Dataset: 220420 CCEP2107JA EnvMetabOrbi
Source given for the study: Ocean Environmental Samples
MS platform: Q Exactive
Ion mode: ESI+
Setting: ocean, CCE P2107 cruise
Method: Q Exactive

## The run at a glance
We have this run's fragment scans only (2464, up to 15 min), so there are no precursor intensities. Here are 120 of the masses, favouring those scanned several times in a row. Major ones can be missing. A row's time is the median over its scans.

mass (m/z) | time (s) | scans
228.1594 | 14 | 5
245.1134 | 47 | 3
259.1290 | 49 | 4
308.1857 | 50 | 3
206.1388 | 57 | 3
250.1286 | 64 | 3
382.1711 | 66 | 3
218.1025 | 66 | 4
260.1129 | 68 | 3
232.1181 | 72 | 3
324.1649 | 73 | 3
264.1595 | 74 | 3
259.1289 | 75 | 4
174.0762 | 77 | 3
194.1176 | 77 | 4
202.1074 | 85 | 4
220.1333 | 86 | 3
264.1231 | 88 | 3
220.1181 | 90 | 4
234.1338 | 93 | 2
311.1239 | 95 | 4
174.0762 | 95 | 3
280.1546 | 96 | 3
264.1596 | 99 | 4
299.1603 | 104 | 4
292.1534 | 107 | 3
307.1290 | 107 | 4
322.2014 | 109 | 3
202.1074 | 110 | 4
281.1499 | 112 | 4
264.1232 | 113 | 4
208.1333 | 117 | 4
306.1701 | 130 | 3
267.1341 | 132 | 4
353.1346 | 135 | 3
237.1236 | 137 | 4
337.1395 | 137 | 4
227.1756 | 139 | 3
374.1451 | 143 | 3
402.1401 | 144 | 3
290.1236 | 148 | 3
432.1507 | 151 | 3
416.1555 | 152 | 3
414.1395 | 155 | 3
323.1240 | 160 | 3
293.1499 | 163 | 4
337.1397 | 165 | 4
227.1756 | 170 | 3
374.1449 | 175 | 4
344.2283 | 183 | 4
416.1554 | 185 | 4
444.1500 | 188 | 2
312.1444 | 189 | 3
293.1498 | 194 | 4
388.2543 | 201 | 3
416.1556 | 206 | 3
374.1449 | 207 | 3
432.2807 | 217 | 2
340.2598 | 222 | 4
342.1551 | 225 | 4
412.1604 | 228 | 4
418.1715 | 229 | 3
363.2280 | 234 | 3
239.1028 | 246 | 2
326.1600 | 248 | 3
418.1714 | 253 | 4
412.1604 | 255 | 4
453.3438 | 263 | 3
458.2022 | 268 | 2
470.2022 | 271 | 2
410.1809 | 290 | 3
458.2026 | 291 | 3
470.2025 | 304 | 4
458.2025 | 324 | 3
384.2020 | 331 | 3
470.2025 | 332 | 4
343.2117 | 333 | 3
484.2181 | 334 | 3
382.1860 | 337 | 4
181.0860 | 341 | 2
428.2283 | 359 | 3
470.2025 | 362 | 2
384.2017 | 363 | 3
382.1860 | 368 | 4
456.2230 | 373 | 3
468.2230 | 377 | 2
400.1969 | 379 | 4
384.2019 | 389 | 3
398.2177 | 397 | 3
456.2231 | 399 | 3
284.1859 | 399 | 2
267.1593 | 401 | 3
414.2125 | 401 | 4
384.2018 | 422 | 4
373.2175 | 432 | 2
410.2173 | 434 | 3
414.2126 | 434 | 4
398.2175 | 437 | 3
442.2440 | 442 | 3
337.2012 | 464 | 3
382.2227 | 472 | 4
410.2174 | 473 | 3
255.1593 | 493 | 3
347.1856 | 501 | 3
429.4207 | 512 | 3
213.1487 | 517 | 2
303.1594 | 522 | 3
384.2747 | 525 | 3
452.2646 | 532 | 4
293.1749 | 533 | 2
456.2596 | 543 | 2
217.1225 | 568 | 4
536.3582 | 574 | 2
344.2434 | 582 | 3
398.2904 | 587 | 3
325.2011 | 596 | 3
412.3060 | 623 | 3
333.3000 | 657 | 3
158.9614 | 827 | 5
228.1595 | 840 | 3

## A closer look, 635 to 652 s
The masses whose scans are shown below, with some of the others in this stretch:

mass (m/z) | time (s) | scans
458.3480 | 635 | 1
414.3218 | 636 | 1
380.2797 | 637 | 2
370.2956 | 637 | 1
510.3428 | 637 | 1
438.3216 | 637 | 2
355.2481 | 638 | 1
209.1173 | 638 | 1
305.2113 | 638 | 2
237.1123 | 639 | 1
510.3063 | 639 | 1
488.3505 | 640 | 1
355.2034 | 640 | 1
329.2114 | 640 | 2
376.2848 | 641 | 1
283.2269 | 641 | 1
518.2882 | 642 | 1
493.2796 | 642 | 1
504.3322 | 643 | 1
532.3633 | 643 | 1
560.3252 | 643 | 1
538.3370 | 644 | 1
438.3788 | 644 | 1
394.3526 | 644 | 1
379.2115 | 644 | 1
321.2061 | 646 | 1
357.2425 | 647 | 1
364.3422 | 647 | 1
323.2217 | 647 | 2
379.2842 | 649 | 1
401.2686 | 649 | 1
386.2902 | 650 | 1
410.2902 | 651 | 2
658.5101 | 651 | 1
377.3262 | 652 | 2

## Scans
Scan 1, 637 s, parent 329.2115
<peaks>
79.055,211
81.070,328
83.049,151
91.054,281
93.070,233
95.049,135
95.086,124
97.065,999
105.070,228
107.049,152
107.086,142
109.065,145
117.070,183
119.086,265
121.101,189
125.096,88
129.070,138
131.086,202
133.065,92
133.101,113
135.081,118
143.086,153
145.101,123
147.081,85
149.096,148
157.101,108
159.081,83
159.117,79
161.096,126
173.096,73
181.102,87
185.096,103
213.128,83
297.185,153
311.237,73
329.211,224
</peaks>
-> Ion formula C21H29O3+; adduct and structure open. (p = 1.00).
Peaks:
- 79.055 = C6H7+
- 81.070 = C6H9+
- 83.049 = C5H7O+
- 91.054 = C7H7+
- 93.070 = C7H9+
- 95.049 = C6H7O+
- 95.086 = C7H11+
- 97.065 = C6H9O+
- 105.070 = C8H9+
- 107.049 = C7H7O+
- 107.086 = C8H11+
- 109.065 = C7H9O+
- 117.070 = C9H9+
- 119.086 = C9H11+
- 121.101 = C9H13+
- 125.096 = C8H13O+
- 129.070 = C10H9+
- 131.086 = C10H11+ (C11H18O3 lost)
- 133.065 = C9H9O+ (C12H20O2 lost)
- 135.081 = C9H11O+ (C12H18O2 lost)
- 143.086 = C11H11+ (C10H18O3 lost)
- 145.101 = C11H13+ (C10H16O3 lost)
- 147.081 = C10H11O+ (C11H18O2 lost)
- 149.096 = C10H13O+ (C11H16O2 lost)
- 157.101 = C12H13+ (C9H16O3 lost)
- 159.081 = C11H11O+ (C10H18O2 lost)
- 159.117 = C12H15+ (C9H14O3 lost)
- 161.096 = C11H13O+ (C10H16O2 lost)
- 173.096 = C12H13O+ (C9H16O2 lost)
- 181.102 = C14H13+ (C7H16O3 lost)
- 185.096 = C13H13O+ (C8H16O2 lost)
- 213.128 = C15H17O+ (C6H12O2 lost)
- 297.185 = C20H25O2+ (CH4O lost)
- 329.211 = precursor

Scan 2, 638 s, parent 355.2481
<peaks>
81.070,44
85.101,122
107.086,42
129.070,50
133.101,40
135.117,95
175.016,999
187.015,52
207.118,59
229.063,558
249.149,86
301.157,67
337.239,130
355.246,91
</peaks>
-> Ion formula probably C20H35O5+. A better scan would help confirm this. Some main peaks are unassigned, so the spectrum may be mixed.

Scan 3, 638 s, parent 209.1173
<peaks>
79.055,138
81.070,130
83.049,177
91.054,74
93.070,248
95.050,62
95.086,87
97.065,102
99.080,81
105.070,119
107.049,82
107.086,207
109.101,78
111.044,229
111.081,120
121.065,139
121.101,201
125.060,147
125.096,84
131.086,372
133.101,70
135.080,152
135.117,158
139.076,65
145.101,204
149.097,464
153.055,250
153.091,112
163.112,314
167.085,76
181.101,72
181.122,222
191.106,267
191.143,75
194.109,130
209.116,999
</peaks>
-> Ion formula C12H17O3+; adduct and structure open. (p = 1.00).
Peaks:
- 79.055 = C6H7+ (C6H10O3 lost)
- 81.070 = C6H9+ (C6H8O3 lost)
- 83.049 = C5H7O+ (C7H10O2 lost)
- 91.054 = C7H7+ (C5H10O3 lost)
- 93.070 = C7H9+ (C5H8O3 lost)
- 95.050 = C6H7O+ (C6H10O2 lost)
- 95.086 = C7H11+ (C5H6O3 lost)
- 97.065 = C6H9O+ (C6H8O2 lost)
- 99.080 = C6H11O+ (C6H6O2 lost)
- 105.070 = C8H9+ (C4H8O3 lost)
- 107.049 = C7H7O+ (C5H10O2 lost)
- 107.086 = C8H11+ (C4H6O3 lost)
- 109.101 = C8H13+ (C4H4O3 lost)
- 111.044 = C6H7O2+ (C6H10O lost)
- 111.081 = C7H11O+ (C5H6O2 lost)
- 121.065 = C8H9O+ (C4H8O2 lost)
- 121.101 = C9H13+ (C3H4O3 lost)
- 125.060 = C7H9O2+ (C5H8O lost)
- 125.096 = C8H13O+ (C4H4O2 lost)
- 131.086 = C10H11+ (C2H6O3 lost)
- 135.080 = C9H11O+ (C3H6O2 lost)
- 135.117 = C10H15+ (C2H2O3 lost)
- 139.076 = C8H11O2+ (C4H6O lost)
- 145.101 = C11H13+ (CH2O2 + H2O lost)
- 149.097 = C10H13O+ (C2H4O2 lost)
- 153.055 = C8H9O3+ (C4H8 lost)
- 153.091 = C9H13O2+ (C3H4O lost)
- 163.112 = C11H15O+ (CH2O2 lost)
- 181.122 = C11H17O2+ (CO lost)
- 191.106 = C12H15O2+ (H2O lost)
- 209.116 = precursor

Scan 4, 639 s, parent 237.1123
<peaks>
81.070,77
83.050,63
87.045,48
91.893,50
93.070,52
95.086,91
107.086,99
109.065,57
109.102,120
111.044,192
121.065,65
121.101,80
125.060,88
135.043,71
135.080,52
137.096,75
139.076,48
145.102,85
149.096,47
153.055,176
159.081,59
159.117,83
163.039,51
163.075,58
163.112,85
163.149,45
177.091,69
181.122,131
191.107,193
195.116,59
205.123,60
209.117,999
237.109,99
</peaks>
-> Ion formula C13H17O4+; adduct and structure open. (p = 0.99).
Peaks:
- 81.070 = C6H9+ (C7H8O4 lost)
- 83.050 = C5H7O+ (C8H10O3 lost)
- 87.045 = C4H7O2+ (C9H10O2 lost)
- 93.070 = C7H9+ (C6H8O4 lost)
- 95.086 = C7H11+ (C6H6O4 lost)
- 107.086 = C8H11+ (C5H6O4 lost)
- 109.065 = C7H9O+ (C6H8O3 lost)
- 109.102 = C8H13+ (C5H4O4 lost)
- 111.044 = C6H7O2+ (C7H10O2 lost)
- 121.065 = C8H9O+ (C5H8O3 lost)
- 121.101 = C9H13+ (C4H4O4 lost)
- 125.060 = C7H9O2+ (C6H8O2 lost)
- 135.043 = C8H7O2+ (C5H10O2 lost)
- 135.080 = C9H11O+ (C4H6O3 lost)
- 137.096 = C9H13O+ (C4H4O3 lost)
- 139.076 = C8H11O2+ (C5H6O2 lost)
- 145.102 = C11H13+ (C2H4O4 lost)
- 149.096 = C10H13O+ (C3H4O3 lost)
- 153.055 = C8H9O3+ (C5H8O lost)
- 159.081 = C11H11O+ (C2H6O3 lost)
- 159.117 = C12H15+ (CH2O4 lost)
- 163.039 = C9H7O3+ (C4H10O lost)
- 163.075 = C10H11O2+ (C3H6O2 lost)
- 163.112 = C11H15O+ (C2H2O3 lost)
- 177.091 = C11H13O2+ (C2H4O2 lost)
- 181.122 = C11H17O2+ (C2O2 lost)
- 191.107 = C12H15O2+ (CH2O2 lost)
- 209.117 = C12H17O3+ (CO lost)

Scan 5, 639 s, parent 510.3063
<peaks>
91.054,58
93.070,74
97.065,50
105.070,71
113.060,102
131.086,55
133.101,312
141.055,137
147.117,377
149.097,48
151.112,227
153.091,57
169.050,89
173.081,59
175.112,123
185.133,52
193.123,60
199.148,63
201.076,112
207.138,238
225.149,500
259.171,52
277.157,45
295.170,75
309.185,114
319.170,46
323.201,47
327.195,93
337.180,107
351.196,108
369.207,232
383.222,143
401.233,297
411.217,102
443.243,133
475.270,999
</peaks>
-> Ion C27H44NO8+, likely [M+NH4]+ of C27H40O8; structure open. (p = 0.99).
Peaks:
- 91.054 = C7H7+
- 93.070 = C7H9+
- 97.065 = C6H9O+
- 105.070 = C8H9+
- 113.060 = C6H9O2+
- 131.086 = C10H11+
- 141.055 = C7H9O3+
- 147.117 = C11H15+
- 149.097 = C10H13O+
- 151.112 = C10H15O+
- 153.091 = C9H13O2+
- 169.050 = C8H9O4+
- 173.081 = C8H13O4+
- 175.112 = C12H15O+
- 185.133 = C14H17+
- 193.123 = C12H17O2+
- 199.148 = C15H19+
- 201.076 = C9H13O5+
- 207.138 = C13H19O2+
- 225.149 = C13H21O3+
- 383.222 = C24H31O4+
- 401.233 = C24H33O5+
- 411.217 = C25H31O5+
- 443.243 = C26H35O6+
- 475.270 = C27H39O7+ (H2O + NH3 lost)

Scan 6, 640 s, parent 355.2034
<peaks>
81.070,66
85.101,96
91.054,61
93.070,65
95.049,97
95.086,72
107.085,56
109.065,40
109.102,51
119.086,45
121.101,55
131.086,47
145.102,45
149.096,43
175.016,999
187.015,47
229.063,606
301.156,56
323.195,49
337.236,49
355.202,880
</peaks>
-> Ion C19H32O4P+, likely [M+H]+ of C19H31O4P; structure open. (p = 0.89). Class: Organic phosphoric acids and derivatives.
Peaks:
- 81.070 = C6H9+
- 85.101 = C6H13+
- 91.054 = C7H7+
- 93.070 = C7H9+
- 95.049 = C6H7O+
- 95.086 = C7H11+
- 107.085 = C8H11+
- 109.065 = C7H9O+
- 109.102 = C8H13+
- 119.086 = C9H11+
- 121.101 = C9H13+
- 131.086 = C10H11+
- 145.102 = C11H13+
- 149.096 = C10H13O+
- 175.016 = C6H8O4P+ (C13H24 lost)
- 187.015 = C7H8O4P+ (C12H24 lost)
- 229.063 = C10H14O4P+ (C9H18 lost)
- 301.156 = C15H26O4P+ (C4H6 lost)
- 355.202 = precursor

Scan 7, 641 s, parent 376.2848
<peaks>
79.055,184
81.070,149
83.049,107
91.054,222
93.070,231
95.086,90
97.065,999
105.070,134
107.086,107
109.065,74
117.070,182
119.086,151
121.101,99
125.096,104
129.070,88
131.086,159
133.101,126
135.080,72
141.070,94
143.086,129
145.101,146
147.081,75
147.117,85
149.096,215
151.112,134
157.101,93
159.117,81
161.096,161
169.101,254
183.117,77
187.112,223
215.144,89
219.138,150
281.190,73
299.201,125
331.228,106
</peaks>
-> Ion formula C23H38NO3+; adduct and structure open. (p = 0.99).
Peaks:
- 79.055 = C6H7+
- 81.070 = C6H9+
- 83.049 = C5H7O+
- 91.054 = C7H7+
- 93.070 = C7H9+
- 95.086 = C7H11+
- 97.065 = C6H9O+
- 105.070 = C8H9+
- 107.086 = C8H11+
- 109.065 = C7H9O+
- 117.070 = C9H9+
- 119.086 = C9H11+
- 121.101 = C9H13+
- 125.096 = C8H13O+
- 129.070 = C10H9+
- 131.086 = C10H11+
- 135.080 = C9H11O+
- 141.070 = C11H9+
- 143.086 = C11H11+
- 145.101 = C11H13+
- 147.081 = C10H11O+
- 147.117 = C11H15+
- 149.096 = C10H13O+
- 151.112 = C10H15O+
- 157.101 = C12H13+
- 159.117 = C12H15+
- 161.096 = C11H13O+
- 169.101 = C13H13+
- 183.117 = C14H15+
- 187.112 = C13H15O+ (C10H23NO2 lost)
- 215.144 = C15H19O+ (C8H19NO2 lost)
- 219.138 = C14H19O2+ (C9H19NO lost)
- 281.190 = C20H25O+
- 299.201 = C20H27O2+

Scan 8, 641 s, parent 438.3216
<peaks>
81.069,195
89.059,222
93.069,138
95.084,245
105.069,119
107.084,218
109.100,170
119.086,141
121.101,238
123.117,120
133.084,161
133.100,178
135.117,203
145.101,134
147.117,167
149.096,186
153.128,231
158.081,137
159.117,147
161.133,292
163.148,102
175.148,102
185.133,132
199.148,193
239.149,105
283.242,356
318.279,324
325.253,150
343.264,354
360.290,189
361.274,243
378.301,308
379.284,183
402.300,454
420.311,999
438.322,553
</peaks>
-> Ion formula C25H44NO5+; adduct and structure open. (p = 0.99).
Peaks:
- 119.086 = C9H11+
- 121.101 = C9H13+
- 123.117 = C9H15+
- 135.117 = C10H15+
- 145.101 = C11H13+
- 147.117 = C11H15+
- 149.096 = C10H13O+
- 153.128 = C10H17O+
- 158.081 = C7H12NO3+
- 159.117 = C12H15+
- 161.133 = C12H17+
- 163.148 = C12H19+
- 175.148 = C13H19+
- 185.133 = C14H17+
- 199.148 = C15H19+
- 318.279 = C21H36NO+ (C4H8O4 lost)
- 325.253 = C23H33O+
- 343.264 = C23H35O2+
- 360.290 = C23H38NO2+ (C2H6O3 lost)
- 361.274 = C23H37O3+ (C2H7NO2 lost)
- 378.301 = C23H40NO3+ (C2H4O2 lost)
- 379.284 = C23H39O4+ (C2H5NO lost)
- 402.300 = C25H40NO3+ (2 H2O lost)
- 420.311 = C25H42NO4+ (H2O lost)
- 438.322 = precursor

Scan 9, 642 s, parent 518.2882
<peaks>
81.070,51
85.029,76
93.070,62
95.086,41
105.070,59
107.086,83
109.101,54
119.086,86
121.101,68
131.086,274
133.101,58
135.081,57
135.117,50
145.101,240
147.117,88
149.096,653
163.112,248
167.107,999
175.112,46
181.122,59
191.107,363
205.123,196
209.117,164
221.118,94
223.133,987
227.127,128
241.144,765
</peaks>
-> Small ions: 167.107 C10H15O2+, 163.112 C11H15O+, 149.096 C10H13O+, 147.117 C11H15+, 145.101 C11H13+, 135.117 C10H15+, 135.081 C9H11O+, 131.086 C10H11+, 121.101 C9H13+, 119.086 C9H11+, 109.101 C8H13+, 107.086 C8H11+, 105.070 C8H9+, 93.070 C7H9+, 85.029 C4H5O2+, 81.070 C6H9+. Candidate ion formulas, none certain: C25H45NO8P+ 0.39.

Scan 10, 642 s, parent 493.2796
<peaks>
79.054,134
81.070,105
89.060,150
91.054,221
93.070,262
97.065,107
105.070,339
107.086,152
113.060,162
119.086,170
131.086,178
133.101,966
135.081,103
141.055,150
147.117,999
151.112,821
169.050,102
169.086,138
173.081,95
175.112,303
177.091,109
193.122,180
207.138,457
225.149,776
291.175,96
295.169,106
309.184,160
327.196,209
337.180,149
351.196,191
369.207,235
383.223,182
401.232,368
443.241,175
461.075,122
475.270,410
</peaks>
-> Comes out with scan 5, and together they fit one molecule, C27H40O8, as [M+NH4]+ there and [M+H]+ here. That would make the ion C27H41O8+.
Peaks:
- 79.054 = C6H7+
- 81.070 = C6H9+
- 91.054 = C7H7+
- 93.070 = C7H9+
- 97.065 = C6H9O+
- 105.070 = C8H9+
- 107.086 = C8H11+
- 113.060 = C6H9O2+
- 119.086 = C9H11+
- 131.086 = C10H11+
- 135.081 = C9H11O+
- 141.055 = C7H9O3+
- 147.117 = C11H15+
- 151.112 = C10H15O+
- 169.050 = C8H9O4+
- 169.086 = C9H13O3+
- 173.081 = C8H13O4+
- 175.112 = C12H15O+
- 177.091 = C11H13O2+
- 193.122 = C12H17O2+
- 207.138 = C13H19O2+
- 225.149 = C13H21O3+
- 327.196 = C21H27O3+ (C6H14O5 lost)
- 383.223 = C24H31O4+
- 401.232 = C24H33O5+ (C3H8O3 lost)
- 475.270 = C27H39O7+ (H2O lost)

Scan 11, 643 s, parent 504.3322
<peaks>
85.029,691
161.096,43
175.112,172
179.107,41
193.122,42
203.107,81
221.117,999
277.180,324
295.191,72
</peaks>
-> Ion formula C29H46NO6+; adduct and structure open. (p = 0.93).
Peaks:
- 85.029 = C4H5O2+
- 161.096 = C11H13O+
- 175.112 = C12H15O+
- 179.107 = C11H15O2+
- 193.122 = C12H17O2+
- 203.107 = C13H15O2+
- 221.117 = C13H17O3+
- 277.180 = C17H25O3+
- 295.191 = C17H27O4+

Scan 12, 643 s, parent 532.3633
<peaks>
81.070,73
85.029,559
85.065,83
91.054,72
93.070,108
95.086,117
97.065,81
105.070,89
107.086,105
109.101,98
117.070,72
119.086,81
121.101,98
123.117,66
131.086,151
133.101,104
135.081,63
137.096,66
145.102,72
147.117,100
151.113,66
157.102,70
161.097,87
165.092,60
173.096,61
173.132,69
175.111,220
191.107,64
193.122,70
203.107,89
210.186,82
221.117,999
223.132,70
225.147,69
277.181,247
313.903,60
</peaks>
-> Ion formula probably C31H50NO6+. (p = 0.84). Class: Steroids and steroid derivatives.
Peaks:
- 81.070 = C6H9+
- 85.029 = C4H5O2+
- 85.065 = C5H9O+
- 91.054 = C7H7+
- 93.070 = C7H9+
- 95.086 = C7H11+
- 97.065 = C6H9O+
- 105.070 = C8H9+
- 107.086 = C8H11+
- 109.101 = C8H13+
- 117.070 = C9H9+
- 119.086 = C9H11+
- 121.101 = C9H13+
- 123.117 = C9H15+
- 131.086 = C10H11+
- 135.081 = C9H11O+
- 137.096 = C9H13O+
- 145.102 = C11H13+
- 147.117 = C11H15+
- 151.113 = C10H15O+
- 157.102 = C12H13+
- 161.097 = C11H13O+
- 165.092 = C10H13O2+
- 173.096 = C12H13O+
- 173.132 = C13H17+
- 175.111 = C12H15O+
- 191.107 = C12H15O2+
- 193.122 = C12H17O2+
- 203.107 = C13H15O2+
- 210.186 = C13H24NO+
- 221.117 = C13H17O3+

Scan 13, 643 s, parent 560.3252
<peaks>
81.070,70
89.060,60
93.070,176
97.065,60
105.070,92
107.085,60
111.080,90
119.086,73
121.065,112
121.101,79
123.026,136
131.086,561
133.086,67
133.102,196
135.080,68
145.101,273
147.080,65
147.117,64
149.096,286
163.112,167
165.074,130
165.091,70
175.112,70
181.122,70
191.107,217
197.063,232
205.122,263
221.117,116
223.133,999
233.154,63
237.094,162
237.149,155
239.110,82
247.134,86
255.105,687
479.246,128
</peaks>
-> Ion C28H50NO8S+, likely [M+NH4]+ of C28H46O8S; structure open. (p = 0.89).
Peaks:
- 81.070 = C6H9+
- 93.070 = C7H9+
- 97.065 = C6H9O+
- 105.070 = C8H9+
- 107.085 = C8H11+
- 111.080 = C7H11O+
- 119.086 = C9H11+
- 121.065 = C8H9O+
- 121.101 = C9H13+
- 123.026 = C7H7S+
- 131.086 = C10H11+
- 135.080 = C9H11O+
- 145.101 = C11H13+
- 147.080 = C10H11O+
- 147.117 = C11H15+
- 149.096 = C10H13O+
- 163.112 = C11H15O+
- 165.074 = C10H13S+
- 165.091 = C10H13O2+
- 175.112 = C12H15O+
- 181.122 = C11H17O2+
- 191.107 = C12H15O2+
- 197.063 = C10H13O2S+
- 205.122 = C13H17O2+
- 221.117 = C13H17O3+
- 223.133 = C13H19O3+
- 233.154 = C15H21O2+
- 237.094 = C13H17O2S+
- 237.149 = C14H21O3+
- 239.110 = C13H19O2S+
- 247.134 = C15H19O3+
- 255.105 = C13H19O3S+
- 479.246 = C26H39O6S+

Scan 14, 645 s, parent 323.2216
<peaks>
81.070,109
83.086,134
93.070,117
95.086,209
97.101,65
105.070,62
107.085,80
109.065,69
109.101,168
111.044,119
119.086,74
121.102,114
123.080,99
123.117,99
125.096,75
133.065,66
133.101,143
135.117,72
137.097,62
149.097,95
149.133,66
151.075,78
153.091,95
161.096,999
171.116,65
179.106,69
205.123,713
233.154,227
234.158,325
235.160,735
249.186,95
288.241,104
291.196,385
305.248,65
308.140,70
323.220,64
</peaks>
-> Ion formula C19H31O4+; adduct and structure open. (p = 1.00).
Peaks:
- 81.070 = C6H9+
- 83.086 = C6H11+
- 93.070 = C7H9+
- 95.086 = C7H11+
- 97.101 = C7H13+
- 105.070 = C8H9+
- 107.085 = C8H11+
- 109.065 = C7H9O+
- 109.101 = C8H13+
- 111.044 = C6H7O2+
- 119.086 = C9H11+
- 121.102 = C9H13+
- 123.080 = C8H11O+
- 123.117 = C9H15+
- 125.096 = C8H13O+ (C11H18O3 lost)
- 133.065 = C9H9O+ (C10H22O3 lost)
- 135.117 = C10H15+ (C9H16O4 lost)
- 137.097 = C9H13O+ (C10H18O3 lost)
- 149.097 = C10H13O+ (C9H18O3 lost)
- 149.133 = C11H17+ (C8H14O4 lost)
- 151.075 = C9H11O2+ (C10H20O2 lost)
- 153.091 = C9H13O2+ (C10H18O2 lost)
- 161.096 = C11H13O+ (C8H18O3 lost)
- 179.106 = C11H15O2+ (C8H16O2 lost)
- 205.123 = C13H17O2+ (C6H14O2 lost)
- 233.154 = C15H21O2+ (C4H10O2 lost)
- 249.186 = C16H25O2+ (C3H6O2 lost)
- 291.196 = C18H27O3+ (CH4O lost)
- 323.220 = precursor

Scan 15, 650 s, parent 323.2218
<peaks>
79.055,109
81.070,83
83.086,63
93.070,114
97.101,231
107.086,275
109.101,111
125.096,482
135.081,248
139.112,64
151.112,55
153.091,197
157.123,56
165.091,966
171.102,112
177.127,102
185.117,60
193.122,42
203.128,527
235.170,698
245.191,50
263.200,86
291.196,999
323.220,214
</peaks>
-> Ion C19H31O4+, likely [M+H]+ of C19H30O4; structure open. (p = 0.88).
Peaks:
- 79.055 = C6H7+
- 81.070 = C6H9+
- 83.086 = C6H11+
- 93.070 = C7H9+
- 97.101 = C7H13+
- 107.086 = C8H11+
- 109.101 = C8H13+
- 125.096 = C8H13O+ (C11H18O3 lost)
- 135.081 = C9H11O+ (C10H20O3 lost)
- 139.112 = C9H15O+ (C10H16O3 lost)
- 151.112 = C10H15O+ (C9H16O3 lost)
- 153.091 = C9H13O2+ (C10H18O2 lost)
- 157.123 = C9H17O2+ (C10H14O2 lost)
- 165.091 = C10H13O2+ (C9H18O2 lost)
- 171.102 = C9H15O3+ (C10H16O lost)
- 177.127 = C12H17O+ (C7H14O3 lost)
- 185.117 = C10H17O3+ (C9H14O lost)
- 193.122 = C12H17O2+ (C7H14O2 lost)
- 203.128 = C10H19O4+ (C9H12 lost)
- 235.170 = C15H23O2+ (C4H8O2 lost)
- 245.191 = C17H25O+ (C2H6O3 lost)
- 263.200 = C17H27O2+ (C2H4O2 lost)
- 291.196 = C18H27O3+ (CH4O lost)
- 323.220 = precursor

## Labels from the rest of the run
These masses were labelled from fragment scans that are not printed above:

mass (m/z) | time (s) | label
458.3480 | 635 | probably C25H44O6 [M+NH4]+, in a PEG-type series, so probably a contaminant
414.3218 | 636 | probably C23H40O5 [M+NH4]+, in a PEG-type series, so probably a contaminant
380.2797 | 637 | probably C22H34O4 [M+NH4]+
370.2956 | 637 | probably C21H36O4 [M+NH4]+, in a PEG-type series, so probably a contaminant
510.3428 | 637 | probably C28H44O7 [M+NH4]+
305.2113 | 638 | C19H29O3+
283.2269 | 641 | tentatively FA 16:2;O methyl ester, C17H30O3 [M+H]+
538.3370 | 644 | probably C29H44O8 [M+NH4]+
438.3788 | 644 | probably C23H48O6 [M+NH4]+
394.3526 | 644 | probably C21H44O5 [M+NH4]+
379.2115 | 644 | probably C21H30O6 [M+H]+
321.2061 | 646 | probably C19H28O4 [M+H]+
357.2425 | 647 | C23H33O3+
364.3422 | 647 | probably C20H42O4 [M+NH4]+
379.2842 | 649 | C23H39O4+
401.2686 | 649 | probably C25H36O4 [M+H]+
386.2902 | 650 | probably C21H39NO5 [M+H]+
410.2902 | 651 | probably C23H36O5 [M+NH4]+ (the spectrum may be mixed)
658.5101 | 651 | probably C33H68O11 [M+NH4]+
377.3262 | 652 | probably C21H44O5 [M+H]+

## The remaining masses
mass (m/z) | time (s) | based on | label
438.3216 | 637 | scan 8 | C25H44NO5+
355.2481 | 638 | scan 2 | tentatively C20H35O5+ (the spectrum may be mixed)
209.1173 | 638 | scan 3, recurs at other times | C12H17O3+ (perhaps background, or a peak's tail)
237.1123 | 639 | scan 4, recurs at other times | C13H17O4+ (perhaps background, or a peak's tail)
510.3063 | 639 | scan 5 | probably C27H40O8 [M+NH4]+
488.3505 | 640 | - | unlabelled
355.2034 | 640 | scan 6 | probably C19H31O4P [M+H]+
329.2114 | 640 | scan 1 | C21H29O3+
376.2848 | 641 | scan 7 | C23H38NO3+
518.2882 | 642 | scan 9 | unlabelled
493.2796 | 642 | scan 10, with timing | probably [M+H]+ of the molecule that gives 510.3063 (C27H40O8)
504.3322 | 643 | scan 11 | C29H46NO6+
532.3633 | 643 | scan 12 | tentatively C31H50NO6+
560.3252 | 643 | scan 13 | probably C28H46O8S [M+NH4]+
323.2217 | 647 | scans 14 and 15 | probably C19H30O4 [M+H]+

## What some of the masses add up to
- At 639 s, 2 masses probably come from one molecule, C27H40O8: 510.3063 [M+NH4]+ and 493.2796 [M+H]+.